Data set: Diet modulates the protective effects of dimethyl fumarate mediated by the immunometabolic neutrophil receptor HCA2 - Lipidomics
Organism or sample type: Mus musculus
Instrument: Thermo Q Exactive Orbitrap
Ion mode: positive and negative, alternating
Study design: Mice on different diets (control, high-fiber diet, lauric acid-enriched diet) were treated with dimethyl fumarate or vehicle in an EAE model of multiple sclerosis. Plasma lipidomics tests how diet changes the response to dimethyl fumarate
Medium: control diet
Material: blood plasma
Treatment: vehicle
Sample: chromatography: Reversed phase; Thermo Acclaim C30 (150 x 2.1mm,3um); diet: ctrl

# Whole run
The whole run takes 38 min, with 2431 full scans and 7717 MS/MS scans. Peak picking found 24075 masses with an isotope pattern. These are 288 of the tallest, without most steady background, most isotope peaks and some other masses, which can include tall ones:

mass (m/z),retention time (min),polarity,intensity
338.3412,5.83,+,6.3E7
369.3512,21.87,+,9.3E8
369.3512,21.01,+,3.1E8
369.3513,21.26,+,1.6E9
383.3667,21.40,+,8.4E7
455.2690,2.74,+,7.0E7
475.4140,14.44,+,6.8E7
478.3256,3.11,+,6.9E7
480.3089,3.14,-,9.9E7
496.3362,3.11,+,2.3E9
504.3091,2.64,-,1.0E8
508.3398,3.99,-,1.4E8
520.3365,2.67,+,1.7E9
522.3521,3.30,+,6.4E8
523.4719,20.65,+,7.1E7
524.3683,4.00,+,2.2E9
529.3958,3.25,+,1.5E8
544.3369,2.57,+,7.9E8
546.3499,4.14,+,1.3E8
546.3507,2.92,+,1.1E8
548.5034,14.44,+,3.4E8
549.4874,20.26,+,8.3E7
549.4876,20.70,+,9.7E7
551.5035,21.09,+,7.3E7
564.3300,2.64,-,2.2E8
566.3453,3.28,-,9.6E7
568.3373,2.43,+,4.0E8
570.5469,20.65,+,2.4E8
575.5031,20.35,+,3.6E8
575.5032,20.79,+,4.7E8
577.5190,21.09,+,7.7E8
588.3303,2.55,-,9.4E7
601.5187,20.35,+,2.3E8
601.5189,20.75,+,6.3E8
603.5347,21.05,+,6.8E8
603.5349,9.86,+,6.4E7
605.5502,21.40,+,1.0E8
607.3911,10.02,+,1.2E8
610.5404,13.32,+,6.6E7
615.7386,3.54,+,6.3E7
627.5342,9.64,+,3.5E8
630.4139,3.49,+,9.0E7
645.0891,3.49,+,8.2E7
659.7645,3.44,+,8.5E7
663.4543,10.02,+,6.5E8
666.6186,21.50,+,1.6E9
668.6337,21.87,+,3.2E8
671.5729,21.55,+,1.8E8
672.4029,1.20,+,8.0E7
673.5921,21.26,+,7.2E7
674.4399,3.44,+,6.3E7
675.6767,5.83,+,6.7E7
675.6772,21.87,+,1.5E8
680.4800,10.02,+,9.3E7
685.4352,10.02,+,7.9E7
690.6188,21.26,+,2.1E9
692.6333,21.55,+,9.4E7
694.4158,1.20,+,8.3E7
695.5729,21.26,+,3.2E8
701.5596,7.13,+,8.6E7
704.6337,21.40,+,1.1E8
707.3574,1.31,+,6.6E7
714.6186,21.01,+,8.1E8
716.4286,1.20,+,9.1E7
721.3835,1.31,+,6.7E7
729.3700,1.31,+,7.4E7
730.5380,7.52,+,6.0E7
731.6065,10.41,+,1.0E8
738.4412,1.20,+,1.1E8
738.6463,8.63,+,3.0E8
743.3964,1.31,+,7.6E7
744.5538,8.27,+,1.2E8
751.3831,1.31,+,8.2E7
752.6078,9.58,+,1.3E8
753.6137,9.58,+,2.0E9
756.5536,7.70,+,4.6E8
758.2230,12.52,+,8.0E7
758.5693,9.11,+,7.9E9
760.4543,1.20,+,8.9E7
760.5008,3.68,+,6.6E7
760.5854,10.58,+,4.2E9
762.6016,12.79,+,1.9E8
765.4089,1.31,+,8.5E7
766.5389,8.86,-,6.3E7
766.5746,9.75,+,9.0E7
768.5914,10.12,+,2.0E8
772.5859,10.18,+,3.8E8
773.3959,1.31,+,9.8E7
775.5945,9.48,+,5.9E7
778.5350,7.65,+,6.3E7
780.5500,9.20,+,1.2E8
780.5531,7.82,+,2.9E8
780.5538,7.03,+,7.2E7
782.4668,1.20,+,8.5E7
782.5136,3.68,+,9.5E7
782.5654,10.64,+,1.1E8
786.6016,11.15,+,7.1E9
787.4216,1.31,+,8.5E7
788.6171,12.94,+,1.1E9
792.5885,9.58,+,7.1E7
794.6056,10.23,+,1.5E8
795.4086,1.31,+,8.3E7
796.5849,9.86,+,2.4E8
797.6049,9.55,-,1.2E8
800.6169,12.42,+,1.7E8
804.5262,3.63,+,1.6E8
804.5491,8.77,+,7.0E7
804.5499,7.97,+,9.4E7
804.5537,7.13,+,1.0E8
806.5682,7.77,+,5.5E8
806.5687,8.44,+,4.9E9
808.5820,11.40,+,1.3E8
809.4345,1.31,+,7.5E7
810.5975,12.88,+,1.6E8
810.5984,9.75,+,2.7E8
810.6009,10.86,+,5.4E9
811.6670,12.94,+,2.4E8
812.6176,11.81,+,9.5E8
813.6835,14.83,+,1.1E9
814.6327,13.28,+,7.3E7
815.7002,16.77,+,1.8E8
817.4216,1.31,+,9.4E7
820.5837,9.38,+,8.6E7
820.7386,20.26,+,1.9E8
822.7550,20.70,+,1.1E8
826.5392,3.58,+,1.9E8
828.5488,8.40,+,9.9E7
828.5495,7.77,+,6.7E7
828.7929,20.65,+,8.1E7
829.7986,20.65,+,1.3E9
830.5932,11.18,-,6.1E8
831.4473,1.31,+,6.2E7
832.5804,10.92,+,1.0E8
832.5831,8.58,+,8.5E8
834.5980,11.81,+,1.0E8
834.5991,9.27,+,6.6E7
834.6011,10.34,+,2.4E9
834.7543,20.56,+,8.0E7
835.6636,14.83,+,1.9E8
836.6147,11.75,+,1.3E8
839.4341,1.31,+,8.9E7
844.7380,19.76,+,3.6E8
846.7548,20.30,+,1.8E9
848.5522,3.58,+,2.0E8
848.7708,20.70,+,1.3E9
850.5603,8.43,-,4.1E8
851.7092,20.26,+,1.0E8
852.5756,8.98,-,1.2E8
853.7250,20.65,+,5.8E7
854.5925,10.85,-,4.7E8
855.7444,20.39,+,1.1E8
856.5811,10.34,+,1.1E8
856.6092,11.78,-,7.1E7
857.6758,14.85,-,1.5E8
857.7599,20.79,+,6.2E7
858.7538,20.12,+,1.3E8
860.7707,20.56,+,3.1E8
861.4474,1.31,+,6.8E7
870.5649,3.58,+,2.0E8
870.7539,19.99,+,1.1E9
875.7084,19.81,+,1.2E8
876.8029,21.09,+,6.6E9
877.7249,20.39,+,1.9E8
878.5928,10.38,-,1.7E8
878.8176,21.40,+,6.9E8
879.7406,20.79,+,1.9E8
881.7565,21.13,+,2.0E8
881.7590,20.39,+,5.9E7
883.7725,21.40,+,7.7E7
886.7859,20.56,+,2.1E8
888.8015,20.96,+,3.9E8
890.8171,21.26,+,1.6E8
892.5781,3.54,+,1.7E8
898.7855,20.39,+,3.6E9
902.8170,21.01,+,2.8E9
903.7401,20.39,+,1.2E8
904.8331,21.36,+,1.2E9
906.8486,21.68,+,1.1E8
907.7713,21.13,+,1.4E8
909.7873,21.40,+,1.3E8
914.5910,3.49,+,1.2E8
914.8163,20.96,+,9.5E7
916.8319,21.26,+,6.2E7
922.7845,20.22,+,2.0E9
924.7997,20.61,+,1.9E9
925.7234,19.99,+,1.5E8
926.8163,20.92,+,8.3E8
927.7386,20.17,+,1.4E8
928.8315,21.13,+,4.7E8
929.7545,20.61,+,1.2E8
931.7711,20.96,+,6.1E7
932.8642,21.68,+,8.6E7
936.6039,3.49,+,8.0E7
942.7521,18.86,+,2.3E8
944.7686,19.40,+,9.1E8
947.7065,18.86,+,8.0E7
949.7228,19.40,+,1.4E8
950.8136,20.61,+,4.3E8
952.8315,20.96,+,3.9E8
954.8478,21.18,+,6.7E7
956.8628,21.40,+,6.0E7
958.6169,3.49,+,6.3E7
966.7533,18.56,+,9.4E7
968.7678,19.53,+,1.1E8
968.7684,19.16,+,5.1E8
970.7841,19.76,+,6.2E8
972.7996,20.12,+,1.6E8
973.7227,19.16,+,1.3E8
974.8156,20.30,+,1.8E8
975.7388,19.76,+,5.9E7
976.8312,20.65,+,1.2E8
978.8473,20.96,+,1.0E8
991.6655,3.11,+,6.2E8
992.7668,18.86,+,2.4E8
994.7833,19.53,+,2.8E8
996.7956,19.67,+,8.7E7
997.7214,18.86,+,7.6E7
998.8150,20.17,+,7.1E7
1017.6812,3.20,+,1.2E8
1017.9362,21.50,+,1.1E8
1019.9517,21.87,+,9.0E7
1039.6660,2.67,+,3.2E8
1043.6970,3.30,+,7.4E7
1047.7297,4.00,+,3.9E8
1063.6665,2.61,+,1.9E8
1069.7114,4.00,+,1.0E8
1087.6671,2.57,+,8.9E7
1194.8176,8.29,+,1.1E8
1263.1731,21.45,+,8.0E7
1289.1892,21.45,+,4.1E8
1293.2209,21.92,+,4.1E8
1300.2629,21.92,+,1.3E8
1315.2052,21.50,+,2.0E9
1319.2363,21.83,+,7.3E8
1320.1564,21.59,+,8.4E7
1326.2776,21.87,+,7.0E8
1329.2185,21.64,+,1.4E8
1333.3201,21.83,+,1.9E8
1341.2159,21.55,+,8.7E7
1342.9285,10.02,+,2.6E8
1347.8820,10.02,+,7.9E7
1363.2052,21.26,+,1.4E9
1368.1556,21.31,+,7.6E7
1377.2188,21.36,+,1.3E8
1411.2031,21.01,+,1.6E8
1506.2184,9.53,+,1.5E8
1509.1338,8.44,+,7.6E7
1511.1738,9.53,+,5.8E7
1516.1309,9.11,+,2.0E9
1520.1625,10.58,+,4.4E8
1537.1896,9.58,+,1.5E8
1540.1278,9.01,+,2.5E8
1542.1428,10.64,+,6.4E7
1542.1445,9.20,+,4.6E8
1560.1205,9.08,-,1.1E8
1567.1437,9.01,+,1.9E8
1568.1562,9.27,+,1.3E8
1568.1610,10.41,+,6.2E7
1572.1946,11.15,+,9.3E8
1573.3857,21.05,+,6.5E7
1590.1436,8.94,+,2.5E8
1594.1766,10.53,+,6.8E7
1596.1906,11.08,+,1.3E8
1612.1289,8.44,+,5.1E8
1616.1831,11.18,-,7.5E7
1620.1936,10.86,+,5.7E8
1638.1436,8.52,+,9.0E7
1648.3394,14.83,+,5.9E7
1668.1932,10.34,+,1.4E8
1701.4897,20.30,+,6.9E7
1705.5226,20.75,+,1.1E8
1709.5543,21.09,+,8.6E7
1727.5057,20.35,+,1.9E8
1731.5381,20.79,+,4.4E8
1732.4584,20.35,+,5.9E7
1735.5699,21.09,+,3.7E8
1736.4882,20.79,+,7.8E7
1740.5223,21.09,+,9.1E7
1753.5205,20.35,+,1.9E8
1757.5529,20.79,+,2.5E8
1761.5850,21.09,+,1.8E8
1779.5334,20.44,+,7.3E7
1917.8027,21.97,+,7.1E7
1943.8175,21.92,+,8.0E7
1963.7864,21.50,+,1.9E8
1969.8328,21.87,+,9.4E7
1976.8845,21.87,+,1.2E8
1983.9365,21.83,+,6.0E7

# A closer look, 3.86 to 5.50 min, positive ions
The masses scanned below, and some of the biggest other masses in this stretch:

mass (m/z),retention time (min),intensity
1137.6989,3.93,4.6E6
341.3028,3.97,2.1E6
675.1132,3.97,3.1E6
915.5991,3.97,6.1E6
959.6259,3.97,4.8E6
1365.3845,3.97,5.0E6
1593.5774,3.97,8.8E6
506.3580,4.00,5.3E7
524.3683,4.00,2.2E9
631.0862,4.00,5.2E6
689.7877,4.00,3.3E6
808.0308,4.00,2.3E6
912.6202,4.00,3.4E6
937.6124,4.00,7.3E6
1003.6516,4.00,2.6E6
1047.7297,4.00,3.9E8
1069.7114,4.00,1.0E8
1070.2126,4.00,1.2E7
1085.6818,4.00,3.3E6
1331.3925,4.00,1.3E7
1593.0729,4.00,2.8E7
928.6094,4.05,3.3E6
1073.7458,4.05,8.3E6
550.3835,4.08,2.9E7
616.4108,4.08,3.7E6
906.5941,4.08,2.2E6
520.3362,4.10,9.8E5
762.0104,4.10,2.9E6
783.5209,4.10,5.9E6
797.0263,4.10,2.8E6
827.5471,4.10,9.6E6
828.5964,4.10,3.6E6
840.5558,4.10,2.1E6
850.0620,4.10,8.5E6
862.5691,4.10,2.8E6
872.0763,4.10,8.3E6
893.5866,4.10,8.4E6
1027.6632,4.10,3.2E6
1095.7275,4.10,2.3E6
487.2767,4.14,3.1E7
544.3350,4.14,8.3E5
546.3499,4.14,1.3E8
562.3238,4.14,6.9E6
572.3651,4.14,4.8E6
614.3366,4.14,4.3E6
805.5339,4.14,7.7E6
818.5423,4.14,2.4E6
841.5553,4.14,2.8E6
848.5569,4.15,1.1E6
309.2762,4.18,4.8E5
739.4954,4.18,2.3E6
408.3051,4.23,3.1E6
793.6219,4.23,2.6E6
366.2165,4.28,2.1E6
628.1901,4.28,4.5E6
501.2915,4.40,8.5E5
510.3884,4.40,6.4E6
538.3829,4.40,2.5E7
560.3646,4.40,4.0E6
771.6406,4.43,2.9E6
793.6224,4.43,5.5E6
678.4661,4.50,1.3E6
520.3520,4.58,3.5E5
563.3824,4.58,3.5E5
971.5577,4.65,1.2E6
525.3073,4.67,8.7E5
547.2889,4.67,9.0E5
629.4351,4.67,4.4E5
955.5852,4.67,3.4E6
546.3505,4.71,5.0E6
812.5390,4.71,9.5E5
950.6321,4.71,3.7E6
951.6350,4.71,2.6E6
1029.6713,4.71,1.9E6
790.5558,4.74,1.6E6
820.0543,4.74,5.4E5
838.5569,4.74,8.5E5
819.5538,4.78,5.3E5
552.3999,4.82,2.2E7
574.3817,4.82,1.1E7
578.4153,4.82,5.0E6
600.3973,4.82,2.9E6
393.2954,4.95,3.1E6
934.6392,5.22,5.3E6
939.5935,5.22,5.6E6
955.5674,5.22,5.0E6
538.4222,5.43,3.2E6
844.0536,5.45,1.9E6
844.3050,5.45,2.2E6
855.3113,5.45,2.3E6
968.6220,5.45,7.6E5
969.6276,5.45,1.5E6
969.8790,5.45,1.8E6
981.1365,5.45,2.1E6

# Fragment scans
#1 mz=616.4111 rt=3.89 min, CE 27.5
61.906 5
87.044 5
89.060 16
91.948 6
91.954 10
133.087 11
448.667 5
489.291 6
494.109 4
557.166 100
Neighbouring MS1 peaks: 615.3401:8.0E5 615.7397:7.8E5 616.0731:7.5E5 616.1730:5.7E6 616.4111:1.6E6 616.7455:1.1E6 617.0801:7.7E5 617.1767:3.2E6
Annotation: Fragments with one fitting formula: 89.060 C4H9O2+, 87.044 C4H7O2+. No confident formula. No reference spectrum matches. The spectrum may be mixed.

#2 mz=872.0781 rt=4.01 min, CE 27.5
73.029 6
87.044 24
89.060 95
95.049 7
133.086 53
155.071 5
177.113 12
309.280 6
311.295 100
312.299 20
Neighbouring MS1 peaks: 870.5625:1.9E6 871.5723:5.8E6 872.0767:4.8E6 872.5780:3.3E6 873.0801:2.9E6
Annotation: Fragments with one fitting formula: 89.060 C4H9O2+, 87.044 C4H7O2+, 73.029 C3H5O2+. No confident formula. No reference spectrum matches.

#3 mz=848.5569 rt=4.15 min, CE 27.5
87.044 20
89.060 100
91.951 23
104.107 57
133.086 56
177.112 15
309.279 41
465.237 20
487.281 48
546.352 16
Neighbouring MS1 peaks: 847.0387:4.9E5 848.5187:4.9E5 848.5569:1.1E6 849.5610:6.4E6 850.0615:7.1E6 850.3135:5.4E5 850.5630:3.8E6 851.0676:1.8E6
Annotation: Fragments with one fitting formula: 104.107 C5H14NO+, 89.060 C4H9O2+, 87.044 C4H7O2+. No confident formula. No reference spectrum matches.

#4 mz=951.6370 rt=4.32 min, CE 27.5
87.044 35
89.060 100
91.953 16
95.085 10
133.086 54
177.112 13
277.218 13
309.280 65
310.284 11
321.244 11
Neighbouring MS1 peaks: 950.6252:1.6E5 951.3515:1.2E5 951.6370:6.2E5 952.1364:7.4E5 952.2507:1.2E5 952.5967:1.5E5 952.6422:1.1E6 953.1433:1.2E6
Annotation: Fragments with one fitting formula: 89.060 C4H9O2+, 87.044 C4H7O2+. No confident formula. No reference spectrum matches. The spectrum may be mixed.

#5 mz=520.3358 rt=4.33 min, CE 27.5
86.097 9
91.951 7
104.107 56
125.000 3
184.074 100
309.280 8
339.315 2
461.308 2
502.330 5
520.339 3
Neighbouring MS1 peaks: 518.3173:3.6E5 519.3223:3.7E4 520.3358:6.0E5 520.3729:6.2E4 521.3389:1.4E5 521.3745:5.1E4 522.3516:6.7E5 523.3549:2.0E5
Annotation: A weak lead: LPC 18:2, C26H50NO7P, [M+H]+. (p = 0.65).
Peak assignments:
m/z 520.339 C26H51NO7P+ (precursor)
m/z 502.330 C26H49NO6P+
m/z 309.280 C20H37O2+
m/z 184.074 C5H15NO4P+
m/z 104.107 C5H14NO+
m/z 86.097 C5H12N+

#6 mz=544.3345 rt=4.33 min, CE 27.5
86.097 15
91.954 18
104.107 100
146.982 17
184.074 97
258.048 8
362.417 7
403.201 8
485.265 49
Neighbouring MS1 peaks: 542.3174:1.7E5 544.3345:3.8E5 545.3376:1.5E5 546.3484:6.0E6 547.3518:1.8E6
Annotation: The ion is C26H52NNaO7P+. Another ion of the same compound would help confirm this. (p = 0.91).
Peak assignments:
m/z 485.265 C23H43NaO7P+
m/z 146.982 C2H5NaO4P+
m/z 104.107 C5H14NO+
m/z 86.097 C5H12N+

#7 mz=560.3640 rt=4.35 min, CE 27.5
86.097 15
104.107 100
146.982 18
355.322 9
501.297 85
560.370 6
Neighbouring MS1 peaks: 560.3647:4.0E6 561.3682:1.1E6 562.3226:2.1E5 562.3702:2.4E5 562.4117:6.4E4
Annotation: A weak lead: LPC 19:0, C27H56NO7P, [M+Na]+. (p = 0.50).
Peak assignments:
m/z 560.370 C27H56NNaO7P+ (precursor)
m/z 501.297 C24H47NaO7P+
m/z 355.322 C22H43O3+
m/z 146.982 C2H5NaO4P+
m/z 104.107 C5H14NO+
m/z 86.097 C5H12N+

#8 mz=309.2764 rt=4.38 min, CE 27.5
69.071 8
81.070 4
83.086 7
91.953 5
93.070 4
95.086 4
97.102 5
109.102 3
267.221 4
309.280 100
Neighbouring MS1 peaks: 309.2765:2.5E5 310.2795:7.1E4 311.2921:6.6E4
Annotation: The ion is C20H37O2+. (p = 0.98).
Possible structures for C20H36O2 [M+H]+ (probability):
1-oxacyclohenicos-11-en-2-one, O=C1CCCCCCCCC=CCCCCCCCCCO1 0.12
something else 0.88
Peak assignments:
m/z 309.280 C20H37O2+ (precursor)
m/z 109.102 C8H13+
m/z 97.102 C7H13+
m/z 95.086 C7H11+
m/z 93.070 C7H9+
m/z 83.086 C6H11+
m/z 81.070 C6H9+
m/z 69.071 C5H9+

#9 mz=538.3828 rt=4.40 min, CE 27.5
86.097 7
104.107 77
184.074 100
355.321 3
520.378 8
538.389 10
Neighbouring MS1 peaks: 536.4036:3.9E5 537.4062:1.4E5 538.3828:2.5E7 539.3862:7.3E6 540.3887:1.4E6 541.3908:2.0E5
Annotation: Appears at about the same time as scan 7, and together they fit one molecule, C27H56NO7P, as [M+Na]+ there and [M+H]+ here. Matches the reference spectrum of LPC 19:0: C27H56NO7P, ion [M+H]+.
Peak assignments:
m/z 538.389 C27H57NO7P+ (precursor)
m/z 520.378 C27H55NO6P+
m/z 355.321 C22H43O3+
m/z 184.074 C5H15NO4P+
m/z 104.107 C5H14NO+

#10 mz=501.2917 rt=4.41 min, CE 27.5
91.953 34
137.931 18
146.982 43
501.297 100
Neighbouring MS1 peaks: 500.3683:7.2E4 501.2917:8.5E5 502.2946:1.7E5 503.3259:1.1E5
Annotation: Ion formula probably C24H47NaO7P+. Another ion of the same compound would help confirm this.

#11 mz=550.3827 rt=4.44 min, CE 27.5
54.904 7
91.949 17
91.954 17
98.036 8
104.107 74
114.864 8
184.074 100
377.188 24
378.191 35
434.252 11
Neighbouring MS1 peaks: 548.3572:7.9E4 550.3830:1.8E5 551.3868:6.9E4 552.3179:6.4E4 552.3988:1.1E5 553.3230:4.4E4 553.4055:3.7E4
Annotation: The ion is C28H57NO7P+. A better scan would help confirm this. (p = 0.98).
Peak assignments:
m/z 184.074 C5H15NO4P+
m/z 104.107 C5H14NO+

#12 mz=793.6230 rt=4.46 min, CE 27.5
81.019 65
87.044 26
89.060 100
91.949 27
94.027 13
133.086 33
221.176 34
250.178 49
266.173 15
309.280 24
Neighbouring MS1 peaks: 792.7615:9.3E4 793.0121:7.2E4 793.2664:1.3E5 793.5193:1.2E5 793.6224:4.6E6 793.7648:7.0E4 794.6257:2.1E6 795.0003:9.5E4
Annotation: Fragments with one fitting formula: 89.060 C4H9O2+, 87.044 C4H7O2+. No confident formula. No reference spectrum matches.

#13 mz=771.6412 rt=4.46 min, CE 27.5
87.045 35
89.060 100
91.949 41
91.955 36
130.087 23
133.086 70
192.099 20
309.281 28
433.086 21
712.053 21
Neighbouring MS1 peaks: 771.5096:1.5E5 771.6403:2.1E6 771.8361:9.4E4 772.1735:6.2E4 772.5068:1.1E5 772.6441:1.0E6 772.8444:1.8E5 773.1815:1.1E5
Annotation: Fragments with one fitting formula: 89.060 C4H9O2+, 87.045 C4H7O2+. No confident formula. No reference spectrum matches.

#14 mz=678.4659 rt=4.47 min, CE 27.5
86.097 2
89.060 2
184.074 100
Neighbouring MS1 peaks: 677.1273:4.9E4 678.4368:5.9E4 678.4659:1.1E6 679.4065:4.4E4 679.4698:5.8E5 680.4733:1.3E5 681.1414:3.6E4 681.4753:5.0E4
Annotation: The ion is C35H69NO9P+. (p = 0.97).
Peak assignments:
m/z 184.074 C5H15NO4P+

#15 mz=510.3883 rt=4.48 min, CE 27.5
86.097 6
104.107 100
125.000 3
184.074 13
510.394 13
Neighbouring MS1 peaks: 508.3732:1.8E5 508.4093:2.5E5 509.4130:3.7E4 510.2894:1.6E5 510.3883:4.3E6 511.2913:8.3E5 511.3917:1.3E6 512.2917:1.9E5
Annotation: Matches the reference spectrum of LPC O-18:0: C26H56NO6P, ion [M+H]+.
Peak assignments:
m/z 510.394 C26H57NO6P+ (precursor)
m/z 184.074 C5H15NO4P+
m/z 125.000 C2H6O4P+
m/z 104.107 C5H14NO+
m/z 86.097 C5H12N+

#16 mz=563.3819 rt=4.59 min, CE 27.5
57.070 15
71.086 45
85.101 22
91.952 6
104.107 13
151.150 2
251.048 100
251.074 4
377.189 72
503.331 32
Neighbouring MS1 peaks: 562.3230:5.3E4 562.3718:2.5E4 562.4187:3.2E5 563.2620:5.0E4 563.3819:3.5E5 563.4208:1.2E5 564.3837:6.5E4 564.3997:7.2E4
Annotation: Fragments with one fitting formula: 104.107 C5H14NO+, 85.101 C6H13+, 71.086 C5H11+, 57.070 C4H9+. No confident formula. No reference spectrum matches.

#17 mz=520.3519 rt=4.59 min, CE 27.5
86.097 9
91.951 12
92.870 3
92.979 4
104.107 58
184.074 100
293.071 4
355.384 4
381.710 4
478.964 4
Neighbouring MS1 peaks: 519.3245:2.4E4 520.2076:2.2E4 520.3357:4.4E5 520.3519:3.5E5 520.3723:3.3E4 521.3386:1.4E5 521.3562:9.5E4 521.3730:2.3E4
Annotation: Ion formula probably C30H51NO4P+. Another ion of the same compound would help confirm this. (p = 0.73) The spectrum may be mixed.
Peak assignments:
m/z 184.074 C5H15NO4P+

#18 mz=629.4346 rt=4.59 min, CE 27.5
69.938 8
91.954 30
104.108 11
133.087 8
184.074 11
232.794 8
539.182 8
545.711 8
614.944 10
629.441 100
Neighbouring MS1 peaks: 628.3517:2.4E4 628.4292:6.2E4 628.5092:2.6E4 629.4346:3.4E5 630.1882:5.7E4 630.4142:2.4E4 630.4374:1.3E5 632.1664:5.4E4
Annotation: Ion formula probably C34H63NO7P+. The selected precursor is its M+1 isotope peak.

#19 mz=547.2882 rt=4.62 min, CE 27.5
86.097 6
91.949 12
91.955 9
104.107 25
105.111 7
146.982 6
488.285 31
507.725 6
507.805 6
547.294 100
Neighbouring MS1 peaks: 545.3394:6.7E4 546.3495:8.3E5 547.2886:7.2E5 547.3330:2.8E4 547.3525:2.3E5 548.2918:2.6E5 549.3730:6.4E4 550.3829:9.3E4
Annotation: Fragments with one fitting formula: 104.107 C5H14NO+, 86.097 C5H12N+. No confident formula. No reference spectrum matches.

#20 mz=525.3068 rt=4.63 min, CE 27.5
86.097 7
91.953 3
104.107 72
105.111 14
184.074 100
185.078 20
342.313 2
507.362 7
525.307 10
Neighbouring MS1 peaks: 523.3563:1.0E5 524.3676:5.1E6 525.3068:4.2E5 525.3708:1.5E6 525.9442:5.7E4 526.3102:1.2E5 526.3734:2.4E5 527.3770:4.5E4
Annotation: Fragments with one fitting formula: 104.107 C5H14NO+, 86.097 C5H12N+. No confident formula. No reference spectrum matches. The spectrum may be mixed.

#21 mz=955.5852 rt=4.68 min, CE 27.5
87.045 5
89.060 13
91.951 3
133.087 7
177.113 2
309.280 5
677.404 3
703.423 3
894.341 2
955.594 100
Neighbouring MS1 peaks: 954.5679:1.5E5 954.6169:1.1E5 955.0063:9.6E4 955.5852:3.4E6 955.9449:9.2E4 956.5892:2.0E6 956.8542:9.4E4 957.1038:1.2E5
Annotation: Fragments with one fitting formula: 89.060 C4H9O2+, 87.045 C4H7O2+. No confident formula. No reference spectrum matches.

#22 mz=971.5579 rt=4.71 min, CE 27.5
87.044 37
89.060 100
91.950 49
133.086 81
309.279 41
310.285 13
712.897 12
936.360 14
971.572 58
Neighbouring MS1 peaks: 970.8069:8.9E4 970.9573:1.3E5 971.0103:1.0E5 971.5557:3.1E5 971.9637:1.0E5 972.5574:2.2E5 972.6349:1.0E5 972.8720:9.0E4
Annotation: Fragments with one fitting formula: 89.060 C4H9O2+, 87.044 C4H7O2+. No confident formula. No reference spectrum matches. The spectrum may be mixed.

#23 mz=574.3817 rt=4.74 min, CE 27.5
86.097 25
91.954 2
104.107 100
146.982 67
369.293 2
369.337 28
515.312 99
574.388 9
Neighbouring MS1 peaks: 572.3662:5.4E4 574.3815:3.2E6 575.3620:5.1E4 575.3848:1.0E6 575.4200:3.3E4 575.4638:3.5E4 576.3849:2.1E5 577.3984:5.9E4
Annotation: Likely formula C28H58NO7P ([M+Na]+, ion C28H58NNaO7P+). (p = 0.98).
Peak assignments:
m/z 574.388 C28H58NNaO7P+ (precursor)
m/z 515.312 C25H49NaO7P+
m/z 369.337 C23H45O3+
m/z 146.982 C2H5NaO4P+
m/z 104.107 C5H14NO+
m/z 86.097 C5H12N+

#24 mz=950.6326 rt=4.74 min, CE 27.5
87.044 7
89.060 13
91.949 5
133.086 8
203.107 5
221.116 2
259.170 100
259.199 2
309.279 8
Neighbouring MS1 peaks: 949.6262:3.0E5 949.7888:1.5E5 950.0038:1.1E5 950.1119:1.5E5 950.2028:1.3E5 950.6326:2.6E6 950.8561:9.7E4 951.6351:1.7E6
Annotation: Fragments with one fitting formula: 89.060 C4H9O2+, 87.044 C4H7O2+. No confident formula. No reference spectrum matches.

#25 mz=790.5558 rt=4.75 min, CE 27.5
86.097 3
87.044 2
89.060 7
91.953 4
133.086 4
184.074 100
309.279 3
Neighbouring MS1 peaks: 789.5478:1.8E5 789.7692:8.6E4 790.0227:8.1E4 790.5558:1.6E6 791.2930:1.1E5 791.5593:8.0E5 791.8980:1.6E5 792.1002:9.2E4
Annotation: Likely formula C42H80NO10P ([M+H]+, ion C42H81NO10P+). (p = 0.91). Class: Glycerophospholipids.
Peak assignments:
m/z 184.074 C5H15NO4P+

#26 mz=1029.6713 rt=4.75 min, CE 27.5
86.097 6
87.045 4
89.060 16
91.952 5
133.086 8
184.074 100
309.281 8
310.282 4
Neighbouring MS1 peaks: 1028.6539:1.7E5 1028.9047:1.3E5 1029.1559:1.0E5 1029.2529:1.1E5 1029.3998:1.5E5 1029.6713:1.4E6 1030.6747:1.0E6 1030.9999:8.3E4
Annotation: Fragments with one fitting formula: 89.060 C4H9O2+, 86.097 C5H12N+. No confident formula. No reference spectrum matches.

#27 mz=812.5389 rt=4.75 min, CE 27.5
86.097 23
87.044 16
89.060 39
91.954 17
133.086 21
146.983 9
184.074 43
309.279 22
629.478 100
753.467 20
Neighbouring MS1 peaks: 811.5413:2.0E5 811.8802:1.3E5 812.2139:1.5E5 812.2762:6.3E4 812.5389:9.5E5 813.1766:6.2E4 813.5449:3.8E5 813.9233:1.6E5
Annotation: Elutes with scan 25, and together they fit one molecule, C42H80NO10P, as [M+H]+ there and [M+Na]+ here. Likely the lipid PC 34:2;O2 (C42H80NO10P, [M+Na]+). Another ion of the same compound would help confirm this. (p = 0.87).
Peak assignments:
m/z 753.467 C39H71NaO10P+
m/z 146.983 C2H5NaO4P+
m/z 87.044 C4H7O2+
m/z 86.097 C5H12N+

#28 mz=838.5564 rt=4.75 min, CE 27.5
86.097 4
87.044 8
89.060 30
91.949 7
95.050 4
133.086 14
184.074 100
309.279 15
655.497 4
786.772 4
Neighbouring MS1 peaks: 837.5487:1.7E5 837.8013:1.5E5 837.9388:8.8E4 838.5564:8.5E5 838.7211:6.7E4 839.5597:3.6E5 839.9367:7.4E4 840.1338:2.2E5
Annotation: The ion is C46H81NO10P+. (p = 0.95).
Peak assignments:
m/z 309.279 C20H37O2+
m/z 184.074 C5H15NO4P+
m/z 95.050 C6H7O+
m/z 87.044 C4H7O2+

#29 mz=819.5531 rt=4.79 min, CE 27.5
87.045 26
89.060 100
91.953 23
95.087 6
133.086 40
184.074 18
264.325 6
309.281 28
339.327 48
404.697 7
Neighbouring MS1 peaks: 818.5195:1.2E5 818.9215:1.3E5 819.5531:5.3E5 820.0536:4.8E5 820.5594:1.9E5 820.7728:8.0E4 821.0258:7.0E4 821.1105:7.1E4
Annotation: Fragments with one fitting formula: 95.087 C7H11+, 89.060 C4H9O2+, 87.045 C4H7O2+. No confident formula. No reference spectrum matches.

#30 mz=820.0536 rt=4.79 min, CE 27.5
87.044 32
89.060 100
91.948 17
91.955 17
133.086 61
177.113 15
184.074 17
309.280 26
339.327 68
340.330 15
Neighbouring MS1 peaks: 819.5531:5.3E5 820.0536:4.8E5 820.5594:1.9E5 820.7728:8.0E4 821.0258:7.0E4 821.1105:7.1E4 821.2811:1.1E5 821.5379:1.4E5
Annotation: Fragments with one fitting formula: 89.060 C4H9O2+, 87.044 C4H7O2+. No confident formula. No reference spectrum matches.

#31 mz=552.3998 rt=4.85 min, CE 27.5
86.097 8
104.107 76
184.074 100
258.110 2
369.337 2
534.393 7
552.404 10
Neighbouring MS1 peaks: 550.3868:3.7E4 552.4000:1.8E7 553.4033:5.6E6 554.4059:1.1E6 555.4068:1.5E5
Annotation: Appears at about the same time as scan 23, and the two masses fit one molecule, C28H58NO7P, as [M+Na]+ there and [M+H]+ here. Fragments are those of a lysophosphatidylcholine. Mass fits LPC 20:0, C28H58NO7P, as [M+H]+.
Peak assignments:
m/z 552.404 C28H59NO7P+ (precursor)
m/z 534.393 C28H57NO6P+
m/z 184.074 C5H15NO4P+
m/z 104.107 C5H14NO+
m/z 86.097 C5H12N+

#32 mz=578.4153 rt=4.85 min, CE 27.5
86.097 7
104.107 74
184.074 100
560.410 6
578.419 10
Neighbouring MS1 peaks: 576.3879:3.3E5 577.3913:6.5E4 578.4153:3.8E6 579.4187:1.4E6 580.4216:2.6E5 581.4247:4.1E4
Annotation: LPC 22:1, C30H60NO7P, [M+H]+; lysophosphatidylcholine by its class-specific fragments. The chain is known only by its carbons and double bonds.
Peak assignments:
m/z 578.419 C30H61NO7P+ (precursor)
m/z 560.410 C30H59NO6P+
m/z 184.074 C5H15NO4P+
m/z 104.107 C5H14NO+
m/z 86.097 C5H12N+

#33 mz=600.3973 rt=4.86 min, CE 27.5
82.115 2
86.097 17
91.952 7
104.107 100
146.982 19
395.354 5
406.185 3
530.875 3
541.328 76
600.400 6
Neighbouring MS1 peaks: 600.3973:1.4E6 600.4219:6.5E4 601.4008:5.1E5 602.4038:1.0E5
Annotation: Comes out with scan 32, and together they fit one molecule, C30H60NO7P, as [M+H]+ there and [M+Na]+ here. That would make the ion C30H60NNaO7P+.
Peak assignments:
m/z 600.400 C30H60NNaO7P+ (precursor)
m/z 541.328 C27H51NaO7P+
m/z 146.982 C2H5NaO4P+
m/z 104.107 C5H14NO+
m/z 86.097 C5H12N+

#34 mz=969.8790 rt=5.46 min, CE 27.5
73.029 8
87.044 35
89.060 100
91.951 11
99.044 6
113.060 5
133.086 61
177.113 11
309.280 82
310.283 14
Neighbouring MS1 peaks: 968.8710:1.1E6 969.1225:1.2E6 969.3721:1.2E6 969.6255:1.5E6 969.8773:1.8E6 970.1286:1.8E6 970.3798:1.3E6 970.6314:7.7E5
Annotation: Fragments with one fitting formula: 89.060 C4H9O2+, 87.044 C4H7O2+, 73.029 C3H5O2+. No confident formula. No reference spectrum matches. The spectrum may be mixed.

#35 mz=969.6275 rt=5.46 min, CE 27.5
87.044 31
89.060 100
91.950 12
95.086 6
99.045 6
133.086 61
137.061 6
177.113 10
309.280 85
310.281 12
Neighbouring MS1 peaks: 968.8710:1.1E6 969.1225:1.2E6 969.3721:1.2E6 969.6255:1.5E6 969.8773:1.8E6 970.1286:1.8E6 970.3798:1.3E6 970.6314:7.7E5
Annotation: Fragments with one fitting formula: 95.086 C7H11+, 89.060 C4H9O2+, 87.044 C4H7O2+. No confident formula. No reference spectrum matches. The spectrum may be mixed.

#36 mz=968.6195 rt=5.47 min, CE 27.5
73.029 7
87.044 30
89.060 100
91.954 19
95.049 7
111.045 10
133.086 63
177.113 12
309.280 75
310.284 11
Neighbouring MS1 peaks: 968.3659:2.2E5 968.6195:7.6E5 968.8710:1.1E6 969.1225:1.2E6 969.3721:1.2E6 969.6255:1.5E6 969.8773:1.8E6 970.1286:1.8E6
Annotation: Fragments with one fitting formula: 89.060 C4H9O2+, 87.044 C4H7O2+, 73.029 C3H5O2+. No confident formula. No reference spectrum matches. The spectrum may be mixed.

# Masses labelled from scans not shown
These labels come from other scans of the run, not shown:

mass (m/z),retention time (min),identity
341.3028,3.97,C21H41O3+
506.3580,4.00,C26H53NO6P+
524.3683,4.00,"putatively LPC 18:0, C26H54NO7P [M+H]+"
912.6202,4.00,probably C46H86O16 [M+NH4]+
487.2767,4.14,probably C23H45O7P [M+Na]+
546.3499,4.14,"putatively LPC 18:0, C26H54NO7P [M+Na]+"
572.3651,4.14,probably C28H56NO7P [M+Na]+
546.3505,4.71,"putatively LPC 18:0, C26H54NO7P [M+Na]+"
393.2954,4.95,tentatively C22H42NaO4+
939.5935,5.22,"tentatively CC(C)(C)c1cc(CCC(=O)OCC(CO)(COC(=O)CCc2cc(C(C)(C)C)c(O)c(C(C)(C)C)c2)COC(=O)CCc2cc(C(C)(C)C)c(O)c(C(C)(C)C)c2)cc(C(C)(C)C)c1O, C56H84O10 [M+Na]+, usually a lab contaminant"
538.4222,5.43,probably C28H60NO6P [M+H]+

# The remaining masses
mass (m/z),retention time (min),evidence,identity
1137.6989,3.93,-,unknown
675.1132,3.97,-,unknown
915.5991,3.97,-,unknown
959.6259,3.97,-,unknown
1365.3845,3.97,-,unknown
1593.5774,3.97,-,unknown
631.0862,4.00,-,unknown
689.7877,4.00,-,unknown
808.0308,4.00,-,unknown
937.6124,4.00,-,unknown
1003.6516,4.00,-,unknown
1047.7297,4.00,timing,probably [2M+H]+ of the molecule that gives 524.3683 (putatively LPC 18:0)
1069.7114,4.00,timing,probably [2M+Na]+ of the molecule that gives 524.3683 (putatively LPC 18:0)
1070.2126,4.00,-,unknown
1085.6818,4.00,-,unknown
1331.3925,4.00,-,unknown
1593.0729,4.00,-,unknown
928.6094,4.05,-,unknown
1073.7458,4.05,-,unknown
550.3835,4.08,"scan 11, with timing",probably [M+H]+ of the molecule that gives 572.3651 (C28H56NO7P)
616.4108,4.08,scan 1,unknown
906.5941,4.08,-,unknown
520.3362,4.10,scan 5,"tentatively LPC 18:2, C26H50NO7P [M+H]+"
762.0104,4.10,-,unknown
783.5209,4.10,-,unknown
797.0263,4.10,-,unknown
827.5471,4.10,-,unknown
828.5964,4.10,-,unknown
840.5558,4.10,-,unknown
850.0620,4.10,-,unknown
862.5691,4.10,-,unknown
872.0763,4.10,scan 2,unknown
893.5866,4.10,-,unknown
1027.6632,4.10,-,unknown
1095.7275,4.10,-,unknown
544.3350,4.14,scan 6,probably C26H52NNaO7P+
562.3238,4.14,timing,probably [M+K]+ of the molecule that gives 546.3499 (putatively LPC 18:0)
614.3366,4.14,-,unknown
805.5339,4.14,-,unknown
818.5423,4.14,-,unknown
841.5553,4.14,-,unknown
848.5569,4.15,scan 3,unknown
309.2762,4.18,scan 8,C20H37O2+
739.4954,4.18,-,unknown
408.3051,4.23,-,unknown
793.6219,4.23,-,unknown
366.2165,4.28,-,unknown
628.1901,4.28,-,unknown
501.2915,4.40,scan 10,tentatively C24H47NaO7P+
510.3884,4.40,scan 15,"putatively LPC O-18:0, C26H56NO6P [M+H]+"
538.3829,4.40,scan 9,"putatively LPC 19:0, C27H56NO7P [M+H]+"
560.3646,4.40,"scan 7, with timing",probably [M+Na]+ of the molecule that gives 538.3829 (putatively LPC 19:0)
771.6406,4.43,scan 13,unknown
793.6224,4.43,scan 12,unknown
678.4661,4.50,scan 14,C35H69NO9P+
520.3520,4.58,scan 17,tentatively C30H51NO4P+ (the spectrum may be mixed)
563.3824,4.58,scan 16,unknown
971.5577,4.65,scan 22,unknown
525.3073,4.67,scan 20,unknown
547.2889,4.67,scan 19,unknown
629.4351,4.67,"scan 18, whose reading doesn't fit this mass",unknown
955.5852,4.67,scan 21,unknown
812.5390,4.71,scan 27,"likely PC 34:2;O2, C42H80NO10P [M+Na]+"
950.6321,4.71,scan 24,unknown
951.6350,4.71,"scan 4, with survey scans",probably an isotope peak of 950.6321
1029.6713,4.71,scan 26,unknown
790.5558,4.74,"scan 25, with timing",probably [M+H]+ of the molecule that gives 812.5390 (likely PC 34:2;O2)
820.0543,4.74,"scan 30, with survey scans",probably an isotope peak of 819.5538
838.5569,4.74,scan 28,C46H81NO10P+
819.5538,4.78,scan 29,unknown
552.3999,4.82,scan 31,"LPC 20:0, C28H58NO7P [M+H]+"
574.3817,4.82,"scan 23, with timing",probably [M+Na]+ of the molecule that gives 552.3999 (LPC 20:0)
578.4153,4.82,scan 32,"LPC 22:1, C30H60NO7P [M+H]+"
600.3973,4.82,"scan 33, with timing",probably [M+Na]+ of the molecule that gives 578.4153 (LPC 22:1)
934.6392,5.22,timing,"probably [M+NH4]+ of the molecule that gives 939.5935 (C56H84O10), usually a lab contaminant"
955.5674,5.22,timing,"probably [M+K]+ of the molecule that gives 939.5935 (C56H84O10), usually a lab contaminant"
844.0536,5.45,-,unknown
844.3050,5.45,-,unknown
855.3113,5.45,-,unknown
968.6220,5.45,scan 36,unknown
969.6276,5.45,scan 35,unknown
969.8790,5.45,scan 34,unknown
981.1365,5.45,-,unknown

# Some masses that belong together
- At 4.00 min, 3 masses probably come from one molecule, putatively LPC 18:0 (C26H54NO7P): 524.3683 [M+H]+, 1047.7297 [2M+H]+ and 1069.7114 [2M+Na]+.
- At 4.14 min, 2 masses probably come from one molecule, putatively LPC 18:0 (C26H54NO7P): 546.3499 [M+Na]+ and 562.3238 [M+K]+.
- At 4.14 min, 2 masses probably come from one molecule, C28H56NO7P: 572.3651 [M+Na]+ and 550.3835 [M+H]+.
- At 4.40 min, 2 masses probably come from one molecule, putatively LPC 19:0 (C27H56NO7P): 538.3829 [M+H]+ and 560.3646 [M+Na]+.
- At 4.71 min, 2 masses probably come from one molecule, likely PC 34:2;O2 (C42H80NO10P): 812.5390 [M+Na]+ and 790.5558 [M+H]+.
- At 4.82 min, 2 masses probably come from one molecule, LPC 20:0 (C28H58NO7P): 552.3999 [M+H]+ and 574.3817 [M+Na]+.
- At 4.82 min, 2 masses probably come from one molecule, LPC 22:1 (C30H60NO7P): 578.4153 [M+H]+ and 600.3973 [M+Na]+.
- At 5.22 min, 3 masses probably come from one molecule, tentatively CC(C)(C)c1cc(CCC(=O)OCC(CO)(COC(=O)CCc2cc(C(C)(C)C)c(O)c(C(C)(C)C)c2)COC(=O)CCc2cc(C(C)(C)C)c(O)c(C(C)(C)C)c2)cc(C(C)(C)C)c1O (C56H84O10), usually a lab contaminant: 939.5935 [M+Na]+, 934.6392 [M+NH4]+ and 955.5674 [M+K]+.